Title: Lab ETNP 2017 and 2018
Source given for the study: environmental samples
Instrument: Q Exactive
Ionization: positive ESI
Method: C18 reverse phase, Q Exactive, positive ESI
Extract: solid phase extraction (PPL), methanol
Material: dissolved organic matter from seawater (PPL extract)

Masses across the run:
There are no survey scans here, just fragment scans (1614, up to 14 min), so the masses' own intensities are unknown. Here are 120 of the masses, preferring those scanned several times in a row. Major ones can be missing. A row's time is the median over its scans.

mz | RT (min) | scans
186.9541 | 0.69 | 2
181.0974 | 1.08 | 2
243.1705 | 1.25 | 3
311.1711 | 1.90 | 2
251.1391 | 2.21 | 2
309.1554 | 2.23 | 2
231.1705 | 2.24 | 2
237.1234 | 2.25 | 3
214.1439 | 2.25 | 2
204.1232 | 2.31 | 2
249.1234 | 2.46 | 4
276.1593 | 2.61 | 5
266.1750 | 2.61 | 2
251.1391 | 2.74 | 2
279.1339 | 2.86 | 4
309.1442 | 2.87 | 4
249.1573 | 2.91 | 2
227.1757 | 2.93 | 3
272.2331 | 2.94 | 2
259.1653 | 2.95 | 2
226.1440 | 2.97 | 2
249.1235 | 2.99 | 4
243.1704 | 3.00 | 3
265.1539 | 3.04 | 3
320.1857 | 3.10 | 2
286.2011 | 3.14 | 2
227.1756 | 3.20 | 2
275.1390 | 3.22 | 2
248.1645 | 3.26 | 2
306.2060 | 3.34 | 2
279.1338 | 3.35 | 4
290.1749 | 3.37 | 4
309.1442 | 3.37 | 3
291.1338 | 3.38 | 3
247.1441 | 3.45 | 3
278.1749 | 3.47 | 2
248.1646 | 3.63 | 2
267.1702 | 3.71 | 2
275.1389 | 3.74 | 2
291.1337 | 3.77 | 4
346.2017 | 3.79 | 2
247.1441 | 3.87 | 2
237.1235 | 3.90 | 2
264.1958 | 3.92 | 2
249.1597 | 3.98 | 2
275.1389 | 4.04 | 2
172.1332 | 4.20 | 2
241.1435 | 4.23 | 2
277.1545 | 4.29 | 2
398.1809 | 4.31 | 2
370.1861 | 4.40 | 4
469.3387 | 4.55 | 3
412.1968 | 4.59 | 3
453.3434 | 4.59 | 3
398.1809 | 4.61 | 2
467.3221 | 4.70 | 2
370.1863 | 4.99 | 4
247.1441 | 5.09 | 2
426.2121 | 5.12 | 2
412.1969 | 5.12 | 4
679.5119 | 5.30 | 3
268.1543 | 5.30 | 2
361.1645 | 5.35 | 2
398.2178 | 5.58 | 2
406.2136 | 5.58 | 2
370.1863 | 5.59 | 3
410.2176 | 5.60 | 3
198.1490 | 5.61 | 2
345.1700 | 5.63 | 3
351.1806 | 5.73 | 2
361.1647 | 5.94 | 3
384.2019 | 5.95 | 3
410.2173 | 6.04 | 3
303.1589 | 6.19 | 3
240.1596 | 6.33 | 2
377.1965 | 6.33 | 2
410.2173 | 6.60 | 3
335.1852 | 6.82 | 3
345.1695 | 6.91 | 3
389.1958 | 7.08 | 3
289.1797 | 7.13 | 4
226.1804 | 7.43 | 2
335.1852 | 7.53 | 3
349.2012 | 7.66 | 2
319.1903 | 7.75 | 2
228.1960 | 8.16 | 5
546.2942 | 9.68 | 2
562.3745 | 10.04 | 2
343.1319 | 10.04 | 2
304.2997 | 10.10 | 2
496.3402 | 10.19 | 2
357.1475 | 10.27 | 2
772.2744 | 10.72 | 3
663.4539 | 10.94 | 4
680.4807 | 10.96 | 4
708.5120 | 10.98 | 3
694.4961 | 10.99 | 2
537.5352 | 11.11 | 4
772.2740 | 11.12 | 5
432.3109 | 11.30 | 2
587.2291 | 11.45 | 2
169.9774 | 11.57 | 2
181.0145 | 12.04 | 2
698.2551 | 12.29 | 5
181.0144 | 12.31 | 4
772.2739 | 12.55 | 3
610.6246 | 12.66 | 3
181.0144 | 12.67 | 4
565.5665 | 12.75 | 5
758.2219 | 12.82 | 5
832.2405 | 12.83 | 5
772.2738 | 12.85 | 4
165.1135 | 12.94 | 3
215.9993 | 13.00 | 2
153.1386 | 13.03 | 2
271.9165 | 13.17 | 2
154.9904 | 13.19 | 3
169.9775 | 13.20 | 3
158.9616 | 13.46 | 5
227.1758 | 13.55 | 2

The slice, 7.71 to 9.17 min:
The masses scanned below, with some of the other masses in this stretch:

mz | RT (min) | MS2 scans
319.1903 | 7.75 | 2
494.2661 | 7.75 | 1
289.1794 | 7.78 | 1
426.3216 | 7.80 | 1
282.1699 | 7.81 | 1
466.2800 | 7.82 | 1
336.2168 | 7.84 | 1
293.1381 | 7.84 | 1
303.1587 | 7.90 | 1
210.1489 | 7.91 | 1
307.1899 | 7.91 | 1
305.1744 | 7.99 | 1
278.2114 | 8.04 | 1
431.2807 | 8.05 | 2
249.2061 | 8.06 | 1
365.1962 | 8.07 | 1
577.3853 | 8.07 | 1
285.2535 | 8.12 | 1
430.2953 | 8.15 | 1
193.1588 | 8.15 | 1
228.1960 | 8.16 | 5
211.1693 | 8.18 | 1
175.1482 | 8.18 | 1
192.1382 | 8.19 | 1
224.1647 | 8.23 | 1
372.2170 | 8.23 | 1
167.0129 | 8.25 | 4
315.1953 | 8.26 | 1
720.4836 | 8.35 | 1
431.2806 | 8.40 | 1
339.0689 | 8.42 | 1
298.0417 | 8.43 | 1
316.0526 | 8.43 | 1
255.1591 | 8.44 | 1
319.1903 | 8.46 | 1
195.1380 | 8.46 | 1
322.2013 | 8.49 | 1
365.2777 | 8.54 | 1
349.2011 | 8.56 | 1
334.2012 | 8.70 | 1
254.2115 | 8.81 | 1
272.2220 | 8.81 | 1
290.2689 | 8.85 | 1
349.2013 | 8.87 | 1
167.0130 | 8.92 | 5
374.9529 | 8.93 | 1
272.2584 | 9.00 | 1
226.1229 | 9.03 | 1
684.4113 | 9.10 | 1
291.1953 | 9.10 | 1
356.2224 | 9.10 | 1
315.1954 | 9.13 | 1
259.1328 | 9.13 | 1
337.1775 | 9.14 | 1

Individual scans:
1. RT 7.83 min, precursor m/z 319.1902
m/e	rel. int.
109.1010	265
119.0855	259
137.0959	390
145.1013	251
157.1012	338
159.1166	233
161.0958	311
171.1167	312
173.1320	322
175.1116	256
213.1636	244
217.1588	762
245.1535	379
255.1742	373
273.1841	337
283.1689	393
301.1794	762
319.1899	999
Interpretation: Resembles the [M+H]+ spectrum of parthenolide (C=C1C(=O)OC2C1CCC(C)=CCCC1(C)OC21, m/z 249.1485); the precursor differs by +C4H6O. (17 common, 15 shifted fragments) Ion C19H27O4+, neutral C19H26O4. The scaffold is a hypothesis.
Assigned peaks:
  m/z 319.1899 precursor
  m/z 301.1794 C19H25O3+ (loss of H2O)
  m/z 283.1689 C19H23O2+ (loss of 2 H2O)
  m/z 273.1841 C18H25O2+ (loss of CH2O2)
  m/z 255.1742 C18H23O+ (loss of CH2O2 + H2O)
  m/z 245.1535 C16H21O2+ (loss of C3H6O2)
  m/z 217.1588 C15H21O+
  m/z 175.1116 C12H15O+
  m/z 171.1167 C13H15+
  m/z 161.0958 C11H13O+
  m/z 159.1166 C12H15+
  m/z 157.1012 C12H13+
  m/z 145.1013 C11H13+
  m/z 137.0959 C9H13O+
  m/z 119.0855 C9H11+
  m/z 109.1010 C8H13+

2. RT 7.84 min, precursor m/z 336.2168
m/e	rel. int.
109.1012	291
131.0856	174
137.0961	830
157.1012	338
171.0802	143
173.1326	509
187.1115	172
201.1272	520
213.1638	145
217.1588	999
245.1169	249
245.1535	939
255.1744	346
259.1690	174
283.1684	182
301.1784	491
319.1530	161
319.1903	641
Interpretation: The ion is C19H30NO4+.
Assigned peaks:
  m/z 319.1903 C19H27O4+ (loss of NH3)
  m/z 283.1684 C19H23O2+ (loss of 2 H2O + NH3)
  m/z 259.1690 C17H23O2+ (loss of C2H7NO2)
  m/z 255.1744 C18H23O+
  m/z 245.1535 C16H21O2+ (loss of C3H9NO2)
  m/z 217.1588 C15H21O+
  m/z 213.1638 C16H21+
  m/z 201.1272 C14H17O+
  m/z 187.1115 C13H15O+
  m/z 173.1326 C13H17+
  m/z 171.0802 C12H11O+
  m/z 157.1012 C12H13+
  m/z 137.0961 C9H13O+
  m/z 131.0856 C10H11+
  m/z 109.1012 C8H13+

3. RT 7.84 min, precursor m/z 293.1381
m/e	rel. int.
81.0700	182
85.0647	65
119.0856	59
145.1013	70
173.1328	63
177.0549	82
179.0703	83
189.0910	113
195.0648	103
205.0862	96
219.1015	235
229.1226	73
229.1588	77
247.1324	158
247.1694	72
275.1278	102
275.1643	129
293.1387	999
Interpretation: The ion is C16H21O5+.
Assigned peaks:
  m/z 293.1387 precursor
  m/z 275.1278 C16H19O4+ (loss of H2O)
  m/z 247.1324 C15H19O3+ (loss of CH2O2)
  m/z 229.1226 C15H17O2+ (loss of CH2O2 + H2O)
  m/z 219.1015 C13H15O3+ (loss of C3H6O2)
  m/z 205.0862 C12H13O3+ (loss of C4H8O2)
  m/z 195.0648 C10H11O4+ (loss of C6H10O)
  m/z 189.0910 C12H13O2+
  m/z 179.0703 C10H11O3+
  m/z 177.0549 C10H9O3+
  m/z 173.1328 C13H17+
  m/z 145.1013 C11H13+
  m/z 119.0856 C9H11+
  m/z 85.0647 C5H9O+
  m/z 81.0700 C6H9+

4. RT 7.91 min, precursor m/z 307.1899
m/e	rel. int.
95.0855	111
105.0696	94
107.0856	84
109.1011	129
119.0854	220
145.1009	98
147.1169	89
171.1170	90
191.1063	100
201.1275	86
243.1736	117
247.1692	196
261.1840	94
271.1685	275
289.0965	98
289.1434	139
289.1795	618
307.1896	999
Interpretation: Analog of parthenolide (C=C1C(=O)OC2C1CCC(C)=CCCC1(C)OC21); mass difference +58.0419, +C3H6O. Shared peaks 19, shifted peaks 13. So [M+H]+ of C18H26O4. Treat the relationship as a lead only.
Assigned peaks:
  m/z 307.1896 precursor
  m/z 289.1795 C18H25O3+ (loss of H2O)
  m/z 271.1685 C18H23O2+ (loss of 2 H2O)
  m/z 261.1840 C17H25O2+ (loss of CH2O2)
  m/z 247.1692 C16H23O2+ (loss of C2H4O2)
  m/z 243.1736 C17H23O+ (loss of CH2O2 + H2O)
  m/z 201.1275 C14H17O+
  m/z 191.1063 C12H15O2+
  m/z 171.1170 C13H15+
  m/z 147.1169 C11H15+
  m/z 145.1009 C11H13+
  m/z 119.0854 C9H11+
  m/z 109.1011 C8H13+
  m/z 107.0856 C8H11+
  m/z 105.0696 C8H9+
  m/z 95.0855 C7H11+

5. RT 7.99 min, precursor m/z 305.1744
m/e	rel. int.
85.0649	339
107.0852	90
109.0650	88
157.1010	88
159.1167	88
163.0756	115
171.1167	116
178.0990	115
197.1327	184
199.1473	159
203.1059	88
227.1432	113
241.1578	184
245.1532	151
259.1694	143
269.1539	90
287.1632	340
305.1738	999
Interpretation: The ion is C18H25O4+.
Assigned peaks:
  m/z 305.1738 precursor
  m/z 287.1632 C18H23O3+ (loss of H2O)
  m/z 269.1539 C18H21O2+ (loss of 2 H2O)
  m/z 259.1694 C17H23O2+ (loss of CH2O2)
  m/z 245.1532 C16H21O2+ (loss of C2H4O2)
  m/z 241.1578 C17H21O+ (loss of CH2O2 + H2O)
  m/z 227.1432 C16H19O+ (loss of C2H6O3)
  m/z 203.1059 C13H15O2+
  m/z 199.1473 C15H19+
  m/z 197.1327 C15H17+
  m/z 178.0990 C11H14O2+•
  m/z 171.1167 C13H15+
  m/z 163.0756 C10H11O2+
  m/z 159.1167 C12H15+
  m/z 157.1010 C12H13+
  m/z 109.0650 C7H9O+
  m/z 107.0852 C8H11+
  m/z 85.0649 C5H9O+

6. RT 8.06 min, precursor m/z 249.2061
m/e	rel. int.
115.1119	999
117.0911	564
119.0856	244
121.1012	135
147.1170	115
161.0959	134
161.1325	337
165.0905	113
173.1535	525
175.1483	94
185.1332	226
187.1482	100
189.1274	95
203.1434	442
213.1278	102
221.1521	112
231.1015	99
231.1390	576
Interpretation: Ion C13H29O4+, likely [M+H]+ of C13H28O4; structure open. Likely class: Organooxygen compounds.
Assigned peaks:
  m/z 173.1535 C10H21O2+ (loss of C3H8O2)
  m/z 161.1325 C12H17+
  m/z 147.1170 C11H15+
  m/z 121.1012 C9H13+
  m/z 119.0856 C9H11+
  m/z 117.0911 C6H13O2+
  m/z 115.1119 C7H15O+

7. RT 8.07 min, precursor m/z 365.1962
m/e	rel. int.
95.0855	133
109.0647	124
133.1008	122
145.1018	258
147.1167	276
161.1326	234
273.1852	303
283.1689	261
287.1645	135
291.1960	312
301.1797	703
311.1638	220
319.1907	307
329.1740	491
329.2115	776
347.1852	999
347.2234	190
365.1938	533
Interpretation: Ion C20H29O6+, likely [M+H]+ of C20H28O6; structure open.
Assigned peaks:
  m/z 365.1938 precursor
  m/z 347.1852 C20H27O5+ (loss of H2O)
  m/z 329.1740 C20H25O4+ (loss of 2 H2O)
  m/z 319.1907 C19H27O4+ (loss of CH2O2)
  m/z 311.1638 C20H23O3+ (loss of 3 H2O)
  m/z 301.1797 C19H25O3+ (loss of CH2O2 + H2O)
  m/z 291.1960 C18H27O3+ (loss of C2H2O3)
  m/z 287.1645 C18H23O3+ (loss of C2H6O3)
  m/z 283.1689 C19H23O2+
  m/z 273.1852 C18H25O2+ (loss of C2H4O4)
  m/z 161.1326 C12H17+
  m/z 147.1167 C11H15+
  m/z 145.1018 C11H13+
  m/z 133.1008 C10H13+
  m/z 109.0647 C7H9O+
  m/z 95.0855 C7H11+

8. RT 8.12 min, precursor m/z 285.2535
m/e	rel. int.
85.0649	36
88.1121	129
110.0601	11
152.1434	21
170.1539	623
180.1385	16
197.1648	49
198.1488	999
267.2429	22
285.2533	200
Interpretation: [M+H]+ of C16H32N2O2; best candidate, uncertain: N,N'-dipentylhexanediamide, CCCCCNC(=O)CCCCC(=O)NCCCCC. Likely class: Fatty Acyls.
Assigned peaks:
  m/z 285.2533 precursor
  m/z 198.1488 C11H20NO2+ (loss of C5H13N)
  m/z 197.1648 C11H21N2O+ (loss of C5H12O)
  m/z 170.1539 C10H20NO+
  m/z 88.1121 C5H14N+
Structure candidates for C16H32N2O2 [M+H]+, most likely first:
  N,N'-dipentylhexanediamide, CCCCCNC(=O)CCCCC(=O)NCCCCC 0.59
  N,N'-bis(3-methylbutyl)hexanediamide, CC(C)CCNC(=O)CCCCC(=O)NCCC(C)C 0.06
  other 0.35

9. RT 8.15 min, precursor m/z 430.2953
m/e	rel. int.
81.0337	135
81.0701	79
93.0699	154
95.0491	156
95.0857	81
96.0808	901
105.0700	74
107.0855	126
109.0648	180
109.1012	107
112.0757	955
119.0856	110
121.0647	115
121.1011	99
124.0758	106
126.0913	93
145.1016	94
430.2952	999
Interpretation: The ion is C26H40NO4+.
Assigned peaks:
  m/z 430.2952 precursor
  m/z 145.1016 C11H13+
  m/z 126.0913 C7H12NO+
  m/z 124.0758 C7H10NO+
  m/z 121.1011 C9H13+
  m/z 121.0647 C8H9O+
  m/z 119.0856 C9H11+
  m/z 112.0757 C6H10NO+
  m/z 109.1012 C8H13+
  m/z 109.0648 C7H9O+
  m/z 107.0855 C8H11+
  m/z 105.0700 C8H9+
  m/z 96.0808 C6H10N+
  m/z 95.0857 C7H11+
  m/z 95.0491 C6H7O+
  m/z 93.0699 C7H9+
  m/z 81.0701 C6H9+
  m/z 81.0337 C5H5O+

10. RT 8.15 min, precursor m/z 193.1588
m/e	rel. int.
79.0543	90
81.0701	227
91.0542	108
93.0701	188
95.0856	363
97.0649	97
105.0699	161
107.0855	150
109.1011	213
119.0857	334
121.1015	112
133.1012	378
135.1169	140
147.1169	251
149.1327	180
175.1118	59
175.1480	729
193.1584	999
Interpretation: The ion is C13H21O+. Possibly formed in the source.
Assigned peaks:
  m/z 193.1584 precursor
  m/z 175.1480 C13H19+ (loss of H2O)
  m/z 149.1327 C11H17+ (loss of C2H4O)
  m/z 147.1169 C11H15+ (loss of C2H6O)
  m/z 135.1169 C10H15+ (loss of C3H6O)
  m/z 133.1012 C10H13+ (loss of C3H8O)
  m/z 121.1015 C9H13+ (loss of C4H8O)
  m/z 119.0857 C9H11+ (loss of C4H10O)
  m/z 109.1011 C8H13+ (loss of C5H8O)
  m/z 107.0855 C8H11+ (loss of C5H10O)
  m/z 105.0699 C8H9+ (loss of C5H12O)
  m/z 97.0649 C6H9O+ (loss of C7H12)
  m/z 95.0856 C7H11+ (loss of C6H10O)
  m/z 93.0701 C7H9+
  m/z 91.0542 C7H7+
  m/z 81.0701 C6H9+
  m/z 79.0543 C6H7+

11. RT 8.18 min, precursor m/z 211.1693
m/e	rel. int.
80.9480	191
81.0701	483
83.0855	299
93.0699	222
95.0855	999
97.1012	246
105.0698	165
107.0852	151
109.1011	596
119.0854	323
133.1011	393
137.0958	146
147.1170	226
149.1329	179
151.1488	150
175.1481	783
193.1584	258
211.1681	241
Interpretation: Level 3: related to the [M+H-H2O]+ ion of 3-hydroxylauric acid, CCCCCCCCCC(O)CC(=O)O, with +C (+12.0000 Da). 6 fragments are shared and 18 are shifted. That gives C13H23O2+. The scaffold is a hypothesis.
Assigned peaks:
  m/z 211.1681 precursor
  m/z 193.1584 C13H21O+ (loss of H2O)
  m/z 175.1481 C13H19+ (loss of 2 H2O)
  m/z 151.1488 C11H19+ (loss of C2H4O2)
  m/z 149.1329 C11H17+ (loss of C2H6O2)
  m/z 147.1170 C11H15+
  m/z 137.0958 C9H13O+ (loss of C4H10O)
  m/z 133.1011 C10H13+
  m/z 109.1011 C8H13+
  m/z 107.0852 C8H11+
  m/z 105.0698 C8H9+
  m/z 97.1012 C7H13+
  m/z 95.0855 C7H11+
  m/z 93.0699 C7H9+
  m/z 83.0855 C6H11+
  m/z 81.0701 C6H9+

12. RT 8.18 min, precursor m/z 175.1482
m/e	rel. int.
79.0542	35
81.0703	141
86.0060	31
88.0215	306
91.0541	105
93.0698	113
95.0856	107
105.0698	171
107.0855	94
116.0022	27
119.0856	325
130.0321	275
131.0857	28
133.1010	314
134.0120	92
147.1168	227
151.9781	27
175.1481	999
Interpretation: The ion is C13H19+.
Assigned peaks:
  m/z 175.1481 precursor
  m/z 147.1168 C11H15+ (loss of C2H4)
  m/z 133.1010 C10H13+ (loss of C3H6)
  m/z 131.0857 C10H11+ (loss of C3H8)
  m/z 119.0856 C9H11+ (loss of C4H8)
  m/z 107.0855 C8H11+ (loss of C5H8)
  m/z 105.0698 C8H9+ (loss of C5H10)
  m/z 95.0856 C7H11+ (loss of C6H8)
  m/z 93.0698 C7H9+ (loss of C6H10)
  m/z 91.0541 C7H7+ (loss of C6H12)
  m/z 81.0703 C6H9+ (loss of C7H10)
  m/z 79.0542 C6H7+ (loss of C7H12)
Structure candidates for C13H20O [M+H-H2O]+, most likely first:
  2,5,5-trimethyl-1,3,6,7-tetrahydronaphthalen-2-ol, CC1(O)CC=C2C(=CCCC2(C)C)C1 0.12
  CC1=CC2=CC(O)CC(C)(C)C2CC1 (in silico) 0.03
  other 0.85

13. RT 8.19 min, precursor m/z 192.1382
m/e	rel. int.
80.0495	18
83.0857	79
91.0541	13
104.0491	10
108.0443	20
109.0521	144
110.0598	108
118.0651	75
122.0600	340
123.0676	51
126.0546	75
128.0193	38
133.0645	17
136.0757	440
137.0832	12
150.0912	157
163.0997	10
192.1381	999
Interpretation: Ion C12H18NO+, likely [M+H]+ of C12H17NO; structure open.
Assigned peaks:
  m/z 192.1381 precursor
  m/z 150.0912 C9H12NO+ (loss of C3H6)
  m/z 136.0757 C8H10NO+ (loss of C4H8)
  m/z 123.0676 C7H9NO+•
  m/z 122.0600 C7H8NO+ (loss of C5H10)
  m/z 118.0651 C8H8N+ (loss of C4H10O)
  m/z 110.0598 C6H8NO+ (loss of C6H10)
  m/z 109.0521 C6H7NO+•
  m/z 108.0443 C6H6NO+ (loss of C6H12)
  m/z 83.0857 C6H11+
  m/z 80.0495 C5H6N+

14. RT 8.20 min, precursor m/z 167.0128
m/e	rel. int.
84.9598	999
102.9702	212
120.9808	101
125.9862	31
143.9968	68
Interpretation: Reads as inorganic or metal-containing ion.

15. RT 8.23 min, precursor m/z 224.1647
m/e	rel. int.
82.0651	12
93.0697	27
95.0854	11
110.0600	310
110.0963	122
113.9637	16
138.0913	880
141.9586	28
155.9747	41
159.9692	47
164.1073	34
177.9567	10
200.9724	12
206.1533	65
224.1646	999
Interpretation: The ion is C13H22NO2+.
Assigned peaks:
  m/z 224.1646 precursor
  m/z 206.1533 C13H20NO+ (loss of H2O)
  m/z 138.0913 C8H12NO+ (loss of C5H10O)
  m/z 110.0963 C7H12N+
  m/z 110.0600 C6H8NO+

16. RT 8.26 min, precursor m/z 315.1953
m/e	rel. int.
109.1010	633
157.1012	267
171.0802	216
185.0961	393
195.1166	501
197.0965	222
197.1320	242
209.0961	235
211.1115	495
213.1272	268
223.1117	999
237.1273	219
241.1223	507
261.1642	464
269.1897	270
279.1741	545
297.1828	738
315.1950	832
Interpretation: The ion is C20H27O3+.
Assigned peaks:
  m/z 315.1950 precursor
  m/z 279.1741 C20H23O+ (loss of 2 H2O)
  m/z 269.1897 C19H25O+ (loss of CH2O2)
  m/z 261.1642 C20H21+ (loss of 3 H2O)
  m/z 241.1223 C16H17O2+ (loss of C4H10O)
  m/z 237.1273 C17H17O+
  m/z 213.1272 C15H17O+
  m/z 211.1115 C15H15O+
  m/z 197.1320 C15H17+
  m/z 197.0965 C14H13O+
  m/z 195.1166 C15H15+
  m/z 185.0961 C13H13O+
  m/z 171.0802 C12H11O+
  m/z 157.1012 C12H13+
  m/z 109.1010 C8H13+

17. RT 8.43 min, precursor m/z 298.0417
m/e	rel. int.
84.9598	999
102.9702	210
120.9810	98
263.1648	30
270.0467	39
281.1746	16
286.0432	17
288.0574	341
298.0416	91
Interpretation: Reads as inorganic or metal-containing ion.

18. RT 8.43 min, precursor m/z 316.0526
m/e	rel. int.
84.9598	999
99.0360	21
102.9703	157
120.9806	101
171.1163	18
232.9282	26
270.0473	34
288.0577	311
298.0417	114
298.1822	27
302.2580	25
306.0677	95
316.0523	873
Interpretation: Losses from the precursor: H2O to 298.0417, CO to 288.0577.

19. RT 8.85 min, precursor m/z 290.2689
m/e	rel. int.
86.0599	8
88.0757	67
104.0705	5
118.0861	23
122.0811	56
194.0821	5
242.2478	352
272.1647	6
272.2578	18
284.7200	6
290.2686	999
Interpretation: Ion C16H36NO3+, likely [M+H]+ of C16H35NO3; structure open. Likely class: Organonitrogen compounds.
Assigned peaks:
  m/z 290.2686 precursor
  m/z 272.2578 C16H34NO2+ (loss of H2O)
  m/z 242.2478 C15H32NO+ (loss of CH4O2)
  m/z 122.0811 C4H12NO3+
  m/z 118.0861 C5H12NO2+
  m/z 88.0757 C4H10NO+
Structure candidates for C16H35NO3 [M+H]+, most likely first:
  N,N-bis(2-hydroxyethyl)dodecan-1-amine oxide, CCCCCCCCCCCC[N+]([O-])(CCO)CCO 0.46
  other 0.54

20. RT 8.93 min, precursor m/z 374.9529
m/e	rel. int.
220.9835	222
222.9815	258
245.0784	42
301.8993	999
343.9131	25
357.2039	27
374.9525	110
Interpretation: Candidate ion formulas, none certain: C16H9BrClN2O2+ 0.83. If right, neutral C16H8BrClN2O2, [M+H]+.

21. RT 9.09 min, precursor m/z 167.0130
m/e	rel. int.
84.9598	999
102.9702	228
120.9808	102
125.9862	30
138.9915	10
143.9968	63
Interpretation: Reads as inorganic or metal-containing ion.

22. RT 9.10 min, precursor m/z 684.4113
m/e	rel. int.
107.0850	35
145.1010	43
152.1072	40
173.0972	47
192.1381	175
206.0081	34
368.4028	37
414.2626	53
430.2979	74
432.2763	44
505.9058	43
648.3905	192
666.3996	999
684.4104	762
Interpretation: Losses from the precursor: H2O to 666.3996, 2 H2O to 648.3905.

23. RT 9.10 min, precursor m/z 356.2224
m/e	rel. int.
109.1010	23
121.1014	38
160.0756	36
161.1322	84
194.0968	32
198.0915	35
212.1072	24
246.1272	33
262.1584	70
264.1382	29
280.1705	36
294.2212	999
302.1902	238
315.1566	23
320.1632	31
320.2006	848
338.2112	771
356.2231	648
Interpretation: The ion is C22H30NO3+.
Assigned peaks:
  m/z 356.2231 precursor
  m/z 338.2112 C22H28NO2+ (loss of H2O)
  m/z 320.2006 C22H26NO+ (loss of 2 H2O)
  m/z 302.1902 C22H24N+ (loss of 3 H2O)
  m/z 294.2212 C21H28N+ (loss of CH2O3)
  m/z 262.1584 C19H20N+
  m/z 161.1322 C12H17+

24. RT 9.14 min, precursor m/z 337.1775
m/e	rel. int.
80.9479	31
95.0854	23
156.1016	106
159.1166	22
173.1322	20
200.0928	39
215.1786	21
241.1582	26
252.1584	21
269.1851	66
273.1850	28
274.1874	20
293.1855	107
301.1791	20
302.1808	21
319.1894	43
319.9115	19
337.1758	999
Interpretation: The ion is C20H26NaO3+. Another ion of the same compound would help confirm this.

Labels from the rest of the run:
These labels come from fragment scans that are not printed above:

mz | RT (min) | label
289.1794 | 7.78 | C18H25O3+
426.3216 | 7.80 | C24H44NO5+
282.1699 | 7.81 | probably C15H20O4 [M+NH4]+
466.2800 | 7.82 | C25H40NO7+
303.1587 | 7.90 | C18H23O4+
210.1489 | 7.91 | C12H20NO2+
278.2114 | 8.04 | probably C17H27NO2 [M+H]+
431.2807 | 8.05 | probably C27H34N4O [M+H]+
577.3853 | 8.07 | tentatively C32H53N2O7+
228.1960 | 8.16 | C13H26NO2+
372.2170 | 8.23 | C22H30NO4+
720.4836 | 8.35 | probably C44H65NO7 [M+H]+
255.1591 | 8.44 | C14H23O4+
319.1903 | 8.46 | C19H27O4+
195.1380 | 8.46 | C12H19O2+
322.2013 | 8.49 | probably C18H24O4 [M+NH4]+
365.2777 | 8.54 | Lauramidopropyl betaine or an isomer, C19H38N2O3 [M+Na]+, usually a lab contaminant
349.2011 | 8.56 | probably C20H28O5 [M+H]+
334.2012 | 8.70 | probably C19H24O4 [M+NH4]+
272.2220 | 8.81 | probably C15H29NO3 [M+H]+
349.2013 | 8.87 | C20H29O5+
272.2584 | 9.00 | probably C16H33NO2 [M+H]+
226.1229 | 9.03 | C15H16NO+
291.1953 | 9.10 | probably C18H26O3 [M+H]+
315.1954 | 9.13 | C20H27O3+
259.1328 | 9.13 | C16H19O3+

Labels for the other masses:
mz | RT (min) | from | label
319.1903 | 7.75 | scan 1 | probably C19H26O4 [M+H]+
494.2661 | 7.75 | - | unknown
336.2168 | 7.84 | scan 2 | C19H30NO4+
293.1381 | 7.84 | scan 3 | C16H21O5+
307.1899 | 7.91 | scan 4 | probably C18H26O4 [M+H]+
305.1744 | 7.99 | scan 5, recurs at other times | C18H25O4+ (perhaps background, or a peak's tail)
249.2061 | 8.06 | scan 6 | probably C13H28O4 [M+H]+
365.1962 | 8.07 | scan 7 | probably C20H28O6 [M+H]+
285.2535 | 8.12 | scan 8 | tentatively N,N'-dipentylhexanediamide, C16H32N2O2 [M+H]+, usually a lab contaminant
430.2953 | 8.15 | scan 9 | C26H40NO4+
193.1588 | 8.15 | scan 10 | C13H21O+
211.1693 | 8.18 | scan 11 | C13H23O2+
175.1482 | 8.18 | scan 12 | C13H19+
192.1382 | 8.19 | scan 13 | probably C12H17NO [M+H]+
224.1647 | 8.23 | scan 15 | C13H22NO2+
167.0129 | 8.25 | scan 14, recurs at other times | probably an inorganic or metal-containing ion (perhaps background, or a peak's tail)
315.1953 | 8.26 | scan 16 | C20H27O3+
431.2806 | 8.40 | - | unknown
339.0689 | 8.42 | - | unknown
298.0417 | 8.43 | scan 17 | probably an inorganic or metal-containing ion
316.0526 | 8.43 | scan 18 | unknown
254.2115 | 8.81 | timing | probably [M+H-H2O]+ of the molecule that gives 272.2220 (C15H29NO3)
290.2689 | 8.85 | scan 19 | probably C16H35NO3 [M+H]+
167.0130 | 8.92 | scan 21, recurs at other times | probably an inorganic or metal-containing ion (perhaps background, or a peak's tail)
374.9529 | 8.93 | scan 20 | unknown
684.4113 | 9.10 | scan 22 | unknown
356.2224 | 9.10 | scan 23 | C22H30NO3+
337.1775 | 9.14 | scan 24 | probably C20H26NaO3+

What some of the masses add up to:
- At 8.81 min, 2 masses probably come from one molecule, C15H29NO3: 272.2220 [M+H]+ and 254.2115 [M+H-H2O]+.